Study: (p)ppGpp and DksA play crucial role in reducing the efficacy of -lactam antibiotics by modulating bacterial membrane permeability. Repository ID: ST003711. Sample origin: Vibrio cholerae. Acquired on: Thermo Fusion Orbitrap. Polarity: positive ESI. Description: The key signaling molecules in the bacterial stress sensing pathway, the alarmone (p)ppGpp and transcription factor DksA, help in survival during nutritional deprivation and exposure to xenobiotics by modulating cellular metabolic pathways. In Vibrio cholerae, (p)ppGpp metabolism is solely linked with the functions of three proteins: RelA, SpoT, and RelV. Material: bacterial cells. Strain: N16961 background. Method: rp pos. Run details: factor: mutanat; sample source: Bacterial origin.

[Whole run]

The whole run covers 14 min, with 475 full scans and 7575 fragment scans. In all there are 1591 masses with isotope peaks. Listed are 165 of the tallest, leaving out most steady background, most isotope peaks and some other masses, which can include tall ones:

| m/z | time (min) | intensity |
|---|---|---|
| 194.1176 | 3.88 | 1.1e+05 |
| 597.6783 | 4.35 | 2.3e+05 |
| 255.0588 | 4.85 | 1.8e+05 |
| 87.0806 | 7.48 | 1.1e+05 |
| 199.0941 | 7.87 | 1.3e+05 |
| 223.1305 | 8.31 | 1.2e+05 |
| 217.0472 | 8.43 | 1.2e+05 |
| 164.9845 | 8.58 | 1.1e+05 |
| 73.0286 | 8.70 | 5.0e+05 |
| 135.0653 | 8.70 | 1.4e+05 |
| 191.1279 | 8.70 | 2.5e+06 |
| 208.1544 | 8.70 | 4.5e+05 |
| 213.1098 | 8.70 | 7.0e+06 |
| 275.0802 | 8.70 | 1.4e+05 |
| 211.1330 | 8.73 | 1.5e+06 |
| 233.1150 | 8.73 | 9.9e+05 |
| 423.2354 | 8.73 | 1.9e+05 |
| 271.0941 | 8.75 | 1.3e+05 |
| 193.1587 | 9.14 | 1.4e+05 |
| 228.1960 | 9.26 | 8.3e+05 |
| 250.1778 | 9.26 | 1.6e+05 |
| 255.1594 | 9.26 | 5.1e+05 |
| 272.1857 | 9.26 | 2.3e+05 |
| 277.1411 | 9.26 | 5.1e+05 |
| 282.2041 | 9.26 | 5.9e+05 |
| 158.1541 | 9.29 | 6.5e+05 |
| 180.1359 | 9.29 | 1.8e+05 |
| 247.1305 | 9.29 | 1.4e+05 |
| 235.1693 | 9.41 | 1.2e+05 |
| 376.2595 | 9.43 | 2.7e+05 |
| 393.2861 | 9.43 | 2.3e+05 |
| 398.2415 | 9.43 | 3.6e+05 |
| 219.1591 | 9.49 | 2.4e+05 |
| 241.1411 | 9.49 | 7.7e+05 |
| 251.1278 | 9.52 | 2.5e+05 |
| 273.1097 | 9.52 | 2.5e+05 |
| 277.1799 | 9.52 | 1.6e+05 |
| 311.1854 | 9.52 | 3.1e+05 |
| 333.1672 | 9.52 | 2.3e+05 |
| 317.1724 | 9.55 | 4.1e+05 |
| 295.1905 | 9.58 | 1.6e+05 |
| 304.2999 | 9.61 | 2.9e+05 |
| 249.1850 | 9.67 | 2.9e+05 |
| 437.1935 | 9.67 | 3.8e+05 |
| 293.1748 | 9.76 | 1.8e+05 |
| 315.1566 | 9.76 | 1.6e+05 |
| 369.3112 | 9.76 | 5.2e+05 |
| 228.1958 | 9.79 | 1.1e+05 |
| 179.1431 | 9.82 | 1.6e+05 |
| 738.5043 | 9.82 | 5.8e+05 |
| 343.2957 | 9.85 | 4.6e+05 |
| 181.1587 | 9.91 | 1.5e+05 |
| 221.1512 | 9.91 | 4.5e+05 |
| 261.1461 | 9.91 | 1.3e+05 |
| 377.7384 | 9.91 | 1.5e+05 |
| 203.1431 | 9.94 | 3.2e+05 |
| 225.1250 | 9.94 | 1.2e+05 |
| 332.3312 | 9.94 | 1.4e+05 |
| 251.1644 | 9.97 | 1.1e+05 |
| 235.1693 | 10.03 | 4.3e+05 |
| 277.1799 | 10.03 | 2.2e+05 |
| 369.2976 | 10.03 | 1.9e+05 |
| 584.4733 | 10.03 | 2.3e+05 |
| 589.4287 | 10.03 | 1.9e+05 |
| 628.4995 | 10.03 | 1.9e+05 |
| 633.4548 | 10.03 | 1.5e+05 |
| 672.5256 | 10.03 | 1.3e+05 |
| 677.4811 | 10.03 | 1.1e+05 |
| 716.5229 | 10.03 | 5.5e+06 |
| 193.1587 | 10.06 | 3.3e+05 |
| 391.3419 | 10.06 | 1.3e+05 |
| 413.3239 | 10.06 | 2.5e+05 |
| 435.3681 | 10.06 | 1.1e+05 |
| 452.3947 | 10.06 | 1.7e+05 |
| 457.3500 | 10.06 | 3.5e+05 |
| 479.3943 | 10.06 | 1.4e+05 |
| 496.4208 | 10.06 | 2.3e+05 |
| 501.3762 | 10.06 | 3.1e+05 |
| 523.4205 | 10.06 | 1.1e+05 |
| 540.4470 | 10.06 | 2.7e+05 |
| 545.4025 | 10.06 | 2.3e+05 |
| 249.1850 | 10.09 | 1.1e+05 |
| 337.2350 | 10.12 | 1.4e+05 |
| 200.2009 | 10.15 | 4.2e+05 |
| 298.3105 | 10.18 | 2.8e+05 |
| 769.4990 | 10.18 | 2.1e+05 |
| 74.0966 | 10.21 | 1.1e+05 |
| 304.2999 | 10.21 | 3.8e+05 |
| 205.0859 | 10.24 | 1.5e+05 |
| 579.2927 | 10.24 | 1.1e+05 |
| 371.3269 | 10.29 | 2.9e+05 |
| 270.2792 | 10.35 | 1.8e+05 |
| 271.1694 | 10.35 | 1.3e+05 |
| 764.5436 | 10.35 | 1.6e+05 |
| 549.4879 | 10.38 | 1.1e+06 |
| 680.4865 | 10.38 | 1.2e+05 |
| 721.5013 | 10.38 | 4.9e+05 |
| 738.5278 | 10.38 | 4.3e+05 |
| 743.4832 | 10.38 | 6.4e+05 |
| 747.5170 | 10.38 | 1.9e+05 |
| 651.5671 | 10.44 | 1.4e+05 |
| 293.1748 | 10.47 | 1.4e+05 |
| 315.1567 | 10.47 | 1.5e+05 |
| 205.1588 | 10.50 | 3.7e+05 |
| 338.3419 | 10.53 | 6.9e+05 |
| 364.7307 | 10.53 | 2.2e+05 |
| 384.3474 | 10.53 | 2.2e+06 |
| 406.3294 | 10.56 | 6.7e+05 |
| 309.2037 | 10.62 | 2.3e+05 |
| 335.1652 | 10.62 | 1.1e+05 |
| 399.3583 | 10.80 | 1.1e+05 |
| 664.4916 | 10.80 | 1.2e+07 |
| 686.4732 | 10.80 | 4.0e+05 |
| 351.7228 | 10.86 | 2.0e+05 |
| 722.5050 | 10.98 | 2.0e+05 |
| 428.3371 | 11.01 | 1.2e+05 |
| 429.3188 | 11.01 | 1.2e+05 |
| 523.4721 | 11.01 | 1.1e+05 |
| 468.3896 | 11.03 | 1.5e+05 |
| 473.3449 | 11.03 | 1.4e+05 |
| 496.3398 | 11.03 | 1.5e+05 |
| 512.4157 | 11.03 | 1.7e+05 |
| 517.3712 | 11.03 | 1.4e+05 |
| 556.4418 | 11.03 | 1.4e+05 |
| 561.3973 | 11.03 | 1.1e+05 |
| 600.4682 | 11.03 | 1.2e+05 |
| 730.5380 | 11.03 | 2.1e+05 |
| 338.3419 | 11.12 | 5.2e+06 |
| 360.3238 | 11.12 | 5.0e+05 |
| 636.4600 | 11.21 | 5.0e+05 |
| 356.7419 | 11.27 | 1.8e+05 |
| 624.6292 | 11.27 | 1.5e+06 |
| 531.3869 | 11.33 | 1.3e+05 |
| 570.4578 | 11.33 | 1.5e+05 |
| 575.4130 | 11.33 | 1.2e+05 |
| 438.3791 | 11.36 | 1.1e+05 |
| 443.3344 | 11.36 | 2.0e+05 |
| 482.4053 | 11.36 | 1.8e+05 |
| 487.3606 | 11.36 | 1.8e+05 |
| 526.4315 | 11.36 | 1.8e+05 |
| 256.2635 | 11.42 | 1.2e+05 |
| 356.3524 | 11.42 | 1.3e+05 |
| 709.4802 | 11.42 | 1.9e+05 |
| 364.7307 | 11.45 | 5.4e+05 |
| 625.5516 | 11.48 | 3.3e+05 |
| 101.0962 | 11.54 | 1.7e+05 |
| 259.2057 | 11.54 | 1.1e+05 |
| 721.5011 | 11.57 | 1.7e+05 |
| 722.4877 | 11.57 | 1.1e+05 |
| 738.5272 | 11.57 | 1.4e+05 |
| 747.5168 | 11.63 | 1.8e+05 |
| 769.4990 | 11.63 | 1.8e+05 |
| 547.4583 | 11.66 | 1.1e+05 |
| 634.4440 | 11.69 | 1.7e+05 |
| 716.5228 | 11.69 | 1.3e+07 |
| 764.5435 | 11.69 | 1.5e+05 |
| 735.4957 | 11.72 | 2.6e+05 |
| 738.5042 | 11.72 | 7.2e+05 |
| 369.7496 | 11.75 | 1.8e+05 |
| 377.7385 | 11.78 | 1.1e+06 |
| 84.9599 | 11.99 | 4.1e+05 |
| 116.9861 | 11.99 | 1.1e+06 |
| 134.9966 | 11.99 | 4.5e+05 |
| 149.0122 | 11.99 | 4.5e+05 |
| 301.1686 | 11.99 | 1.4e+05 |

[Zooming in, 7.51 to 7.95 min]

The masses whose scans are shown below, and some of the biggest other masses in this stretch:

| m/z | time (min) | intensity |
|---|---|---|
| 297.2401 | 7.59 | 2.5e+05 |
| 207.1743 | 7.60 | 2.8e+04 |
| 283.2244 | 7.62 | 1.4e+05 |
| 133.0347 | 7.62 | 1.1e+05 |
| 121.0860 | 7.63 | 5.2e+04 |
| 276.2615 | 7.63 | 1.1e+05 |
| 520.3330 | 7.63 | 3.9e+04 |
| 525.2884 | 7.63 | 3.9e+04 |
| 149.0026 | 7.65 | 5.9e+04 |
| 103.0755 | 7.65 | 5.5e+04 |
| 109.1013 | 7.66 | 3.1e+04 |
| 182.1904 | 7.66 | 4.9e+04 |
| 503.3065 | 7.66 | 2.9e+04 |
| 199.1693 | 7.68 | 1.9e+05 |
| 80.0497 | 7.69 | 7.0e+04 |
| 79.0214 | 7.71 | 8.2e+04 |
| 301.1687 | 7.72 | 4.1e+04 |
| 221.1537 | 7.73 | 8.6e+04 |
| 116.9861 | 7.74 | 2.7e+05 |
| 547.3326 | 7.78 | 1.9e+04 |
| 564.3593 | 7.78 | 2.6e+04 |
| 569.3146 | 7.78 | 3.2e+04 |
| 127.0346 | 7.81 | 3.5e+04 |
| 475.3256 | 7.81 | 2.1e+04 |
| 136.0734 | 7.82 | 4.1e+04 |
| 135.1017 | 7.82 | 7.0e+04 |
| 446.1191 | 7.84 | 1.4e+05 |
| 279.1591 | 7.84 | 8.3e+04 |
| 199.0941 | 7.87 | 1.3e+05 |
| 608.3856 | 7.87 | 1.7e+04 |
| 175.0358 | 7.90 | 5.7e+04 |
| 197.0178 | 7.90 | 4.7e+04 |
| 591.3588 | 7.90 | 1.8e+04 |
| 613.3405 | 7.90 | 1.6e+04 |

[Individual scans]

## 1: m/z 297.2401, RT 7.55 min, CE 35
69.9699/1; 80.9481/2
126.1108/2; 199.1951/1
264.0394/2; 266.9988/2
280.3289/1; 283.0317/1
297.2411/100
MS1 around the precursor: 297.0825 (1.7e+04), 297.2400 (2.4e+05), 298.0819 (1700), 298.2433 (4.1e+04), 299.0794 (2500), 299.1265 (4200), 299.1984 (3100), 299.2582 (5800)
Likely siloxane background ion. This scan alone may not settle the call.

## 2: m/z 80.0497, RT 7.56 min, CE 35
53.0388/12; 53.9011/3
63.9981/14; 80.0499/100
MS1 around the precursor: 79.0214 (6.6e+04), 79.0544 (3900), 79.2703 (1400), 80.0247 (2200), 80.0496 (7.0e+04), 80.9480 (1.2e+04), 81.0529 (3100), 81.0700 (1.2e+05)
Ion formula probably C5H6N+.

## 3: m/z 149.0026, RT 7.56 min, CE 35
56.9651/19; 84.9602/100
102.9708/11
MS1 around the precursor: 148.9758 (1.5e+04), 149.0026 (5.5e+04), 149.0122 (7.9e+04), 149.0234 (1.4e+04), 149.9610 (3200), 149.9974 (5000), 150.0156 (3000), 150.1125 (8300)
Reads as calcium adduct ion (CaC5H5N2O+). The spectrum may be mixed.

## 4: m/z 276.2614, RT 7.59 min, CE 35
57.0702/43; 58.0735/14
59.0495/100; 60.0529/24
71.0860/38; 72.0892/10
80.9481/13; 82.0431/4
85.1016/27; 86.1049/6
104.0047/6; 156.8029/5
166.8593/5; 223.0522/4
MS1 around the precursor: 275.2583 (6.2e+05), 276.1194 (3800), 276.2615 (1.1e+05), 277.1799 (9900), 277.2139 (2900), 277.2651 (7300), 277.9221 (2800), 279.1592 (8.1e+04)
C16H35O3+; most likely C16H34O3 as [M+H]+. No structure assigned. The selected precursor is its M+1 isotope peak.

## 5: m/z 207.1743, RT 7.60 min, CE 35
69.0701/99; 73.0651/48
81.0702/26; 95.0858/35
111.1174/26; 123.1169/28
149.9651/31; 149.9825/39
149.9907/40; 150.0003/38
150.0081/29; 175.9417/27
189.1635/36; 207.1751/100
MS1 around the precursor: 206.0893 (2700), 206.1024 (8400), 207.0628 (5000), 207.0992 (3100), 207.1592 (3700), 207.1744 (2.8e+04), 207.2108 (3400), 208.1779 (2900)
Ion formula probably C14H23O+.

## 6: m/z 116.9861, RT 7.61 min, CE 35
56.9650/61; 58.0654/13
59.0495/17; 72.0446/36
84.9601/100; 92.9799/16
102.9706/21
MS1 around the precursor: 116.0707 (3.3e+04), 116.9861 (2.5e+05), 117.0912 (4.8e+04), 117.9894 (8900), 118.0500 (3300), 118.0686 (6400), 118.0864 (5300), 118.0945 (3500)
Likely inorganic or metal-containing ion.

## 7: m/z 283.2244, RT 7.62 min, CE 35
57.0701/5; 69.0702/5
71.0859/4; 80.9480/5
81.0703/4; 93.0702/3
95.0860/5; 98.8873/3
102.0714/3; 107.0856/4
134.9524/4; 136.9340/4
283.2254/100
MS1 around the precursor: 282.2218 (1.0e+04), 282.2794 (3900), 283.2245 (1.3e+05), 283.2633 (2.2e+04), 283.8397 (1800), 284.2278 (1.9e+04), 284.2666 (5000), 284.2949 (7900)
C15H32NaO3+; most likely C15H32O3 as [M+Na]+. No structure assigned. This ion alone may not settle the call.
Peak assignments:
- 283.2254 = C15H32NaO3+ precursor
- 107.0856 = C8H11+
- 95.0860 = C7H11+
- 93.0702 = C7H9+
- 81.0703 = C6H9+
- 71.0859 = C5H11+
- 69.0702 = C5H9+
- 57.0701 = C4H9+

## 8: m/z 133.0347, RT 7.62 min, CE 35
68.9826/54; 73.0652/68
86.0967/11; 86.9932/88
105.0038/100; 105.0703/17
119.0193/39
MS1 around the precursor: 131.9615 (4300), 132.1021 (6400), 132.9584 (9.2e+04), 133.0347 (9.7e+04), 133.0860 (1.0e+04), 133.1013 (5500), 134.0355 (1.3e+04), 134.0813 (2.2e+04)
Reads as magnesium adduct ion (MgC3H9O4+). The spectrum may be mixed.

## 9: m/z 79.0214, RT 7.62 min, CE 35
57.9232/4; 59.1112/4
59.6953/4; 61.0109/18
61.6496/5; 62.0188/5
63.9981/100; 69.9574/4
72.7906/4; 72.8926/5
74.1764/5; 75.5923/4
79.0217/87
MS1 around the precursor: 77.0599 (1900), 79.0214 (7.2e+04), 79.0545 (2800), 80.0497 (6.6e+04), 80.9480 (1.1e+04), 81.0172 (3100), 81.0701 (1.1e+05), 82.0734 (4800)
[M+H]+ of C2H6OS, probably Dimethyl sulfoxide, C[S+](C)[O-]. This scan alone may not settle the call.
Candidates for C2H6OS [M+H]+, with the chance of each:
- Dimethyl sulfoxide, C[S+](C)[O-]: 84%
- none of these: 16%
Peak assignments:
- 79.0217 = C2H7OS+ precursor
- 61.0109 = C2H5S+ (H2O lost)

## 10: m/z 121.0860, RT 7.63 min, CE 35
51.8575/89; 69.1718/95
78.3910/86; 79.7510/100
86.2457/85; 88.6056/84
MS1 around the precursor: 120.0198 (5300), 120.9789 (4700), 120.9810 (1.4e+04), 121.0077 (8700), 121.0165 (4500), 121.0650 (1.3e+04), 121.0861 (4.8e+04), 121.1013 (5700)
Ion formula probably C5H13O3+. This scan alone may not settle the call. Much of the strong signal is not assigned to this ion. The spectrum may be mixed.

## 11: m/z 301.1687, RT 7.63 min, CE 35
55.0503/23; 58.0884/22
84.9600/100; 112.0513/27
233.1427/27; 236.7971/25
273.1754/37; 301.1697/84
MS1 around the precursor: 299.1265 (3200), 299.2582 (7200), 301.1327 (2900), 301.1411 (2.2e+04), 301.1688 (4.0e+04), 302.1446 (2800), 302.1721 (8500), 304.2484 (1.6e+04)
Neutral losses: CO to 273.1754. By mass alone: 112.0513 C4H6N3O+.

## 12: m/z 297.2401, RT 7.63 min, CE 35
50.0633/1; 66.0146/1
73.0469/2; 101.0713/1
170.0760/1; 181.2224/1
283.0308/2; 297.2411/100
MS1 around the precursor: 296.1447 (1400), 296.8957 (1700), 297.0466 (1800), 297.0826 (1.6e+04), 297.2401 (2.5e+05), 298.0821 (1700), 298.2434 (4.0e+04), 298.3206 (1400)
Likely siloxane background ion. This scan alone may not settle the call.

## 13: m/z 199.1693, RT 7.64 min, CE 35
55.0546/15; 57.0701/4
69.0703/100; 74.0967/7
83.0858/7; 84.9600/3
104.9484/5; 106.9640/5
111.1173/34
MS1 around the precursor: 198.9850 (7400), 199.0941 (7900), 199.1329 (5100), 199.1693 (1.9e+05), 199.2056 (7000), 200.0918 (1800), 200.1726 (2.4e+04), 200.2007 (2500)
C12H23O2+; most likely C12H22O2 as [M+H]+. No structure assigned.
Peak assignments:
- 111.1173 = C8H15+ (C4H8O2 lost)
- 83.0858 = C6H11+
- 69.0703 = C5H9+
- 57.0701 = C4H9+
- 55.0546 = C4H7+

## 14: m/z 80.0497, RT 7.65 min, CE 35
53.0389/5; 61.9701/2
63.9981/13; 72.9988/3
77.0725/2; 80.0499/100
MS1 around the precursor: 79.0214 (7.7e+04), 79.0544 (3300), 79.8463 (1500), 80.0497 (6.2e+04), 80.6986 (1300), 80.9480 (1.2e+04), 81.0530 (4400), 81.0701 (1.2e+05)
Ion formula probably C5H6N+.

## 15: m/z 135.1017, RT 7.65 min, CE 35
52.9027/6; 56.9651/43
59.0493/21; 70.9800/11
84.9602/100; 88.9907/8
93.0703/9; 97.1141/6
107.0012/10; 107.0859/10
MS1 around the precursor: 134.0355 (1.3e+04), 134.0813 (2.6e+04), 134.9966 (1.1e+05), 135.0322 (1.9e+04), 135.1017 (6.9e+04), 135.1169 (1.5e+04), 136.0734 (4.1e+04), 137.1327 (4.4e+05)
Ion formula probably C6H15O3+. Much of the strong signal is not assigned to this ion. The spectrum may be mixed.

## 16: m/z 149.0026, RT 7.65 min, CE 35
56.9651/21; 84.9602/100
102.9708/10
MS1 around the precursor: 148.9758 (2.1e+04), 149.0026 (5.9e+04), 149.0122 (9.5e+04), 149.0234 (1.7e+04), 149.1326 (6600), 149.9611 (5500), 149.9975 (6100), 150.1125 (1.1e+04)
Likely inorganic or metal-containing ion. The spectrum may be mixed.

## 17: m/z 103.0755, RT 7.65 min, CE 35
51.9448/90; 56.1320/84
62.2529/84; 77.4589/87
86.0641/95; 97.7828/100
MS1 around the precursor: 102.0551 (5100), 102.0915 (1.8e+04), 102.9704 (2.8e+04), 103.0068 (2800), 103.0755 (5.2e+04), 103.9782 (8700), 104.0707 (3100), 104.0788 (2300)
Ion formula probably C5H11O2+. This scan alone may not settle the call. Much of the strong signal is not assigned to this ion.

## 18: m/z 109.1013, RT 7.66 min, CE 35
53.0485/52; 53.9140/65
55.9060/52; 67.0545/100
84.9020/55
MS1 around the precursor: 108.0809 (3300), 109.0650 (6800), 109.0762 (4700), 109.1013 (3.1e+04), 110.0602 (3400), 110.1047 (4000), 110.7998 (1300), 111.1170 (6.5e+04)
Ion formula probably C8H13+. May be an in-source fragment. Much of the strong signal is not assigned to this ion.

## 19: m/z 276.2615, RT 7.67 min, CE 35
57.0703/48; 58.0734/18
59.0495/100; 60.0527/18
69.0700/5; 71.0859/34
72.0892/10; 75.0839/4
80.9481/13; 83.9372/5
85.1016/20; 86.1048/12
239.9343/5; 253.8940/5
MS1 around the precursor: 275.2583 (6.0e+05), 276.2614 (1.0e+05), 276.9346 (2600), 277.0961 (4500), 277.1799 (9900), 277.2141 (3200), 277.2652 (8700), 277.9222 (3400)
C16H35O3+; most likely C16H34O3 as [M+H]+. No structure assigned. The selected precursor is its M+1 isotope peak.

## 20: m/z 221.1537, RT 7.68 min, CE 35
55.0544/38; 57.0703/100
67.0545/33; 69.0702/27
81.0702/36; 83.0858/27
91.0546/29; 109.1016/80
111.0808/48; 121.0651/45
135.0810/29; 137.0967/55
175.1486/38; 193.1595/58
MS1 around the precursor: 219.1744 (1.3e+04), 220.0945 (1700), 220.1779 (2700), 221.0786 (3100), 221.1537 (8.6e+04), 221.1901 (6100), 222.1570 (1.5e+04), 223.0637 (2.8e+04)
[M+H]+ of C14H20O2; a weak lead is 2,6-Di-tert-butyl-1,4-benzoquinone, CC(C)(C)C1=CC(=O)C=C(C(C)(C)C)C1=O or something close to it.
Candidates for C14H20O2 [M+H]+, with the chance of each:
- 2,6-Di-tert-butyl-1,4-benzoquinone, CC(C)(C)C1=CC(=O)C=C(C(C)(C)C)C1=O: 46%
- 3,5-Di-tert-butyl-o-benzoquinone, CC(C)(C)C1=CC(=O)C(=O)C(C(C)(C)C)=C1: 7%
- CC(C)(C)C1=CC(=O)C(C(C)(C)C)=CC1=O: 7%
- O=C1C2(CCCCC2)C(=O)C12CCCCC2: 3%
- none of these: 37%
Peak assignments:
- 193.1595 = C13H21O+ (CO lost)
- 175.1486 = C13H19+ (CH2O2 lost)
- 137.0967 = C9H13O+ (C5H8O lost)
- 135.0810 = C9H11O+ (C5H10O lost)
- 121.0651 = C8H9O+
- 111.0808 = C7H11O+
- 109.1016 = C8H13+
- 91.0546 = C7H7+
- 83.0858 = C6H11+
- 81.0702 = C6H9+
- 69.0702 = C5H9+
- 67.0545 = C5H7+
- 57.0703 = C4H9+
- 55.0544 = C4H7+

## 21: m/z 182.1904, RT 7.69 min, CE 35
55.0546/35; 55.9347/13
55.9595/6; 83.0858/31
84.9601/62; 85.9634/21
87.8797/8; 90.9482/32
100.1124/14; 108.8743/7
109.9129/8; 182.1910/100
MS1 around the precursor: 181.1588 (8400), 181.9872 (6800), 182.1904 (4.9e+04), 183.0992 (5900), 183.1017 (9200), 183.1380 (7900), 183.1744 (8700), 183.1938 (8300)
The ion is C12H24N+.

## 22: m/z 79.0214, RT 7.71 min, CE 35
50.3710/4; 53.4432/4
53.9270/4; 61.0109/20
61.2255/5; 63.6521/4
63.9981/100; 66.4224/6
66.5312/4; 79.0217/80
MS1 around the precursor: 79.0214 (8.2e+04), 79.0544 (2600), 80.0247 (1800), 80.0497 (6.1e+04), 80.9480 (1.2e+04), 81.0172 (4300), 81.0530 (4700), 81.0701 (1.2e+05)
Likely Dimethyl sulfoxide, C[S+](C)[O-] or a close isomer (C2H6OS, [M+H]+).
Candidates for C2H6OS [M+H]+, with the chance of each:
- Dimethyl sulfoxide, C[S+](C)[O-]: 39%
- 2-Mercaptoethanol, OCCS: 11%
- 1-sulfanylethanol, CC(O)S: 3%
- none of these: 47%
Peak assignments:
- 79.0217 = C2H7OS+ precursor
- 61.0109 = C2H5S+ (H2O lost)

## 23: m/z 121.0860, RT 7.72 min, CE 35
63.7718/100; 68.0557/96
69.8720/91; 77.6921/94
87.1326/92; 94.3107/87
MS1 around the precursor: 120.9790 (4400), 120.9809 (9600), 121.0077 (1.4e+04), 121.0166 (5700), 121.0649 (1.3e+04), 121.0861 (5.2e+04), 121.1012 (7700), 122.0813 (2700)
Ion formula probably C5H13O3+. This scan alone may not settle the call. Much of the strong signal is not assigned to this ion. The spectrum may be mixed.

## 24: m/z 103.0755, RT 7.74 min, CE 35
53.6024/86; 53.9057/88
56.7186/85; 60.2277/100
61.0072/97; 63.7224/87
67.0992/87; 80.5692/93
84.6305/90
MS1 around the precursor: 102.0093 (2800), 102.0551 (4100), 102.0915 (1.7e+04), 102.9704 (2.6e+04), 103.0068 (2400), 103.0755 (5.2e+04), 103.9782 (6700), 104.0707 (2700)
C5H11O2+; most likely C5H10O2 as [M+H]+. No structure assigned. Much of the strong signal is not assigned to this ion.

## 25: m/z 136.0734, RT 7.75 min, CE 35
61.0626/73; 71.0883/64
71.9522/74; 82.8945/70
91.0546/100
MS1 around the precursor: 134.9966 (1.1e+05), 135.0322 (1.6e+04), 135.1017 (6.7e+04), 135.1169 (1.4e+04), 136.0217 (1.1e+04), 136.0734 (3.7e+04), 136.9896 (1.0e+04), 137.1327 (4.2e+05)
The ion is C6H11NNaO+. This ion alone may not settle the call.

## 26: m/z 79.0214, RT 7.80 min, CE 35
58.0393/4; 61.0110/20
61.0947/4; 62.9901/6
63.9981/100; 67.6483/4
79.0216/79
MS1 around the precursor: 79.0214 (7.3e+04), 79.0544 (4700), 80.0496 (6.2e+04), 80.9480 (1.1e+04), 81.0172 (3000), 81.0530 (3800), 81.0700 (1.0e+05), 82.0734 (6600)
[M+H]+ of C2H6OS: Dimethyl sulfoxide, C[S+](C)[O-].
Candidates for C2H6OS [M+H]+, with the chance of each:
- Dimethyl sulfoxide, C[S+](C)[O-]: 91%
- none of these: 9%
Peak assignments:
- 79.0216 = C2H7OS+ precursor
- 62.9901 = CH3OS+ (CH4 lost)
- 61.0110 = C2H5S+ (H2O lost)

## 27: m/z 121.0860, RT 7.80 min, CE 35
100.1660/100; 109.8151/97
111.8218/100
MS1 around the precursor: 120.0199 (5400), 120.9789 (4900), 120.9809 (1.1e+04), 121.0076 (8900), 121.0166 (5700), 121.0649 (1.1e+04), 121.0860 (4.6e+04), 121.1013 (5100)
Ion formula probably C5H13O3+. This scan alone may not settle the call. Much of the strong signal is not assigned to this ion.

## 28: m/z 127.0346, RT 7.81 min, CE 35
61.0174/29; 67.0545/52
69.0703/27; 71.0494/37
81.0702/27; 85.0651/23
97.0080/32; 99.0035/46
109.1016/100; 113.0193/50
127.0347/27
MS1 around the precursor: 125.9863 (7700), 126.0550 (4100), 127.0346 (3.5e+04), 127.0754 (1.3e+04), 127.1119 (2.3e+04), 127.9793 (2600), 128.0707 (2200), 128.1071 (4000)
Neutral losses: C2H4 to 99.0035. By mass alone: 67.0545 C5H7+. The spectrum may be mixed.

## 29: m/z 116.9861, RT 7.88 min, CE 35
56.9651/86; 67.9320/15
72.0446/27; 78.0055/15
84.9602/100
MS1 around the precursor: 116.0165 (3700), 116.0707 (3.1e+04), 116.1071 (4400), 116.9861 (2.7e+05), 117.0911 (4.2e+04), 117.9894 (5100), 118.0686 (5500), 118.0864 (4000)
Likely inorganic or metal-containing ion.

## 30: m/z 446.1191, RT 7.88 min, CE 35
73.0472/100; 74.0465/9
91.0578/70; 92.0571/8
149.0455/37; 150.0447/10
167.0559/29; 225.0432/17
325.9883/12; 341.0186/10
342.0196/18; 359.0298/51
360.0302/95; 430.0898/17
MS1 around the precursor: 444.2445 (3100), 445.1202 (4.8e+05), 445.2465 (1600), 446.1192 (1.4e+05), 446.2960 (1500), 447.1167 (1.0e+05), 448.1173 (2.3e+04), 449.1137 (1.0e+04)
Likely siloxane background ion.

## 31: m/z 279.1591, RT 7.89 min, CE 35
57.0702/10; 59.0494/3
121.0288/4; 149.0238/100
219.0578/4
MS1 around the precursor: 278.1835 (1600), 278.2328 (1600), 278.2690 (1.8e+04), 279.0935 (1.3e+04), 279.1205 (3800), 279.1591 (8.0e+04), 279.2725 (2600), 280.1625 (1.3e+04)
Likely Dibutyl phthalate, CCCCOC(=O)c1ccccc1C(=O)OCCCC or a close isomer (C16H22O4, [M+H]+).
Peak assignments:
- 149.0238 = C8H5O3+
- 121.0288 = C7H5O2+
- 57.0702 = C4H9+

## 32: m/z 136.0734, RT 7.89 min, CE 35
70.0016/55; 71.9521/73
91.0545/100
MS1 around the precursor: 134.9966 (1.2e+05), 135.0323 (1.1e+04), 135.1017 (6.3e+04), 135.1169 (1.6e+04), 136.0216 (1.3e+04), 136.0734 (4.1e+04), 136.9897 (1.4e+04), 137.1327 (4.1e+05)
The ion is C6H11NNaO+. This ion alone may not settle the call.

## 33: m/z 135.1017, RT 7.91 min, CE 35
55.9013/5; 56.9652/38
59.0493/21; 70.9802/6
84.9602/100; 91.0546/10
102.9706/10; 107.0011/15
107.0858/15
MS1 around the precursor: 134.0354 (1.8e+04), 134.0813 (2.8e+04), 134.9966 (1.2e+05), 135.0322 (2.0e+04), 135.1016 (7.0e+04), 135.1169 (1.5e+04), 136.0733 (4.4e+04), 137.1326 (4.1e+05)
Ion formula probably C6H15O3+. Much of the strong signal is not assigned to this ion. The spectrum may be mixed.

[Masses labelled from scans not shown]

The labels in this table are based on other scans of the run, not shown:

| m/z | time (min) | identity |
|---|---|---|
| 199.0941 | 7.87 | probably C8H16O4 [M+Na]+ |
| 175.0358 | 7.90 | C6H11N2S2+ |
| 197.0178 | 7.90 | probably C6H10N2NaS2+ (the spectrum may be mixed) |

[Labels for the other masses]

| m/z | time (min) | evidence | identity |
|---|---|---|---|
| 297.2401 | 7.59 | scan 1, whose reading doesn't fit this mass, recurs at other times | no label (perhaps background, or a peak's tail) |
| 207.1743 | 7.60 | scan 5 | tentatively C14H23O+ |
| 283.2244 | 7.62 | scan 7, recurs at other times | probably C15H32O3 [M+Na]+ (perhaps background, or a peak's tail) |
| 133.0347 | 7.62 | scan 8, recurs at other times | probably a magnesium adduct ion (perhaps background, or a peak's tail) |
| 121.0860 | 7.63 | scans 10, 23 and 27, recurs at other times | tentatively C5H13O3+ (the spectrum may be mixed) (perhaps background, or a peak's tail) |
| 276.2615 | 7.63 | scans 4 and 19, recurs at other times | perhaps an isotope peak of C16H35O3+ (perhaps background, or a peak's tail) |
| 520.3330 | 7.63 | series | probably a PEG-type polymer or detergent, in a series with steps of C2H4O |
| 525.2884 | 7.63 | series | probably a PEG-type polymer or detergent, in a series with steps of C2H4O |
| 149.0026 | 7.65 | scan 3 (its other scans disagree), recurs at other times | probably a calcium adduct ion (perhaps background, or a peak's tail) |
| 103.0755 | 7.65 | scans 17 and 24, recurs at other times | probably C5H10O2 [M+H]+ (the spectrum may be mixed) (perhaps background, or a peak's tail) |
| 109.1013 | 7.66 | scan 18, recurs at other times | tentatively C8H13+ (the spectrum may be mixed) (perhaps background, or a peak's tail) |
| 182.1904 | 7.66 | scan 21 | probably C12H24N+ |
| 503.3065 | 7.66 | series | probably a PEG-type polymer or detergent, in a series with steps of C2H4O |
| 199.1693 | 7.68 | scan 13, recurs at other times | probably C12H22O2 [M+H]+ (perhaps background, or a peak's tail) |
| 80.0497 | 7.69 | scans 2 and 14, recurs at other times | tentatively C5H6N+ (perhaps background, or a peak's tail) |
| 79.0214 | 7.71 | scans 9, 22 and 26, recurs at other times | likely Dimethyl sulfoxide, C2H6OS [M+H]+, usually a lab contaminant (perhaps background, or a peak's tail) |
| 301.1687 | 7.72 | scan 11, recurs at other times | no label (perhaps background, or a peak's tail) |
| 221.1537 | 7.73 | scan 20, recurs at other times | tentatively 2,6-Di-tert-butyl-1,4-benzoquinone or an isomer, C14H20O2 [M+H]+, usually a lab contaminant (perhaps background, or a peak's tail) |
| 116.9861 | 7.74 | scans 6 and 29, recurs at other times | probably an inorganic or metal-containing ion (perhaps background, or a peak's tail) |
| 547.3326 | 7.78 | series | probably a PEG-type polymer or detergent, in a series with steps of C2H4O |
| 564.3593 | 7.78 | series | probably a PEG-type polymer or detergent, in a series with steps of C2H4O |
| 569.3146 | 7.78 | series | probably a PEG-type polymer or detergent, in a series with steps of C2H4O |
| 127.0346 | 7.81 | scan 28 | no label |
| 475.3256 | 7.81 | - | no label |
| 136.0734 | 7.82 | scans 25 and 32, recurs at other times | probably C6H11NNaO+ (perhaps background, or a peak's tail) |
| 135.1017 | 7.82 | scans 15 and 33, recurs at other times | tentatively C6H15O3+ (the spectrum may be mixed) (perhaps background, or a peak's tail) |
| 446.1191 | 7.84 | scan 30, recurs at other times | probably a siloxane background ion (perhaps background, or a peak's tail) |
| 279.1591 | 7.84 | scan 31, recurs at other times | likely Dibutyl phthalate or an isomer, C16H22O4 [M+H]+, usually a lab contaminant (perhaps background, or a peak's tail) |
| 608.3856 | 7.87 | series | probably a PEG-type polymer or detergent, in a series with steps of C2H4O |
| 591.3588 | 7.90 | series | probably a PEG-type polymer or detergent, in a series with steps of C2H4O |
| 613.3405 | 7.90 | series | probably a PEG-type polymer or detergent, in a series with steps of C2H4O |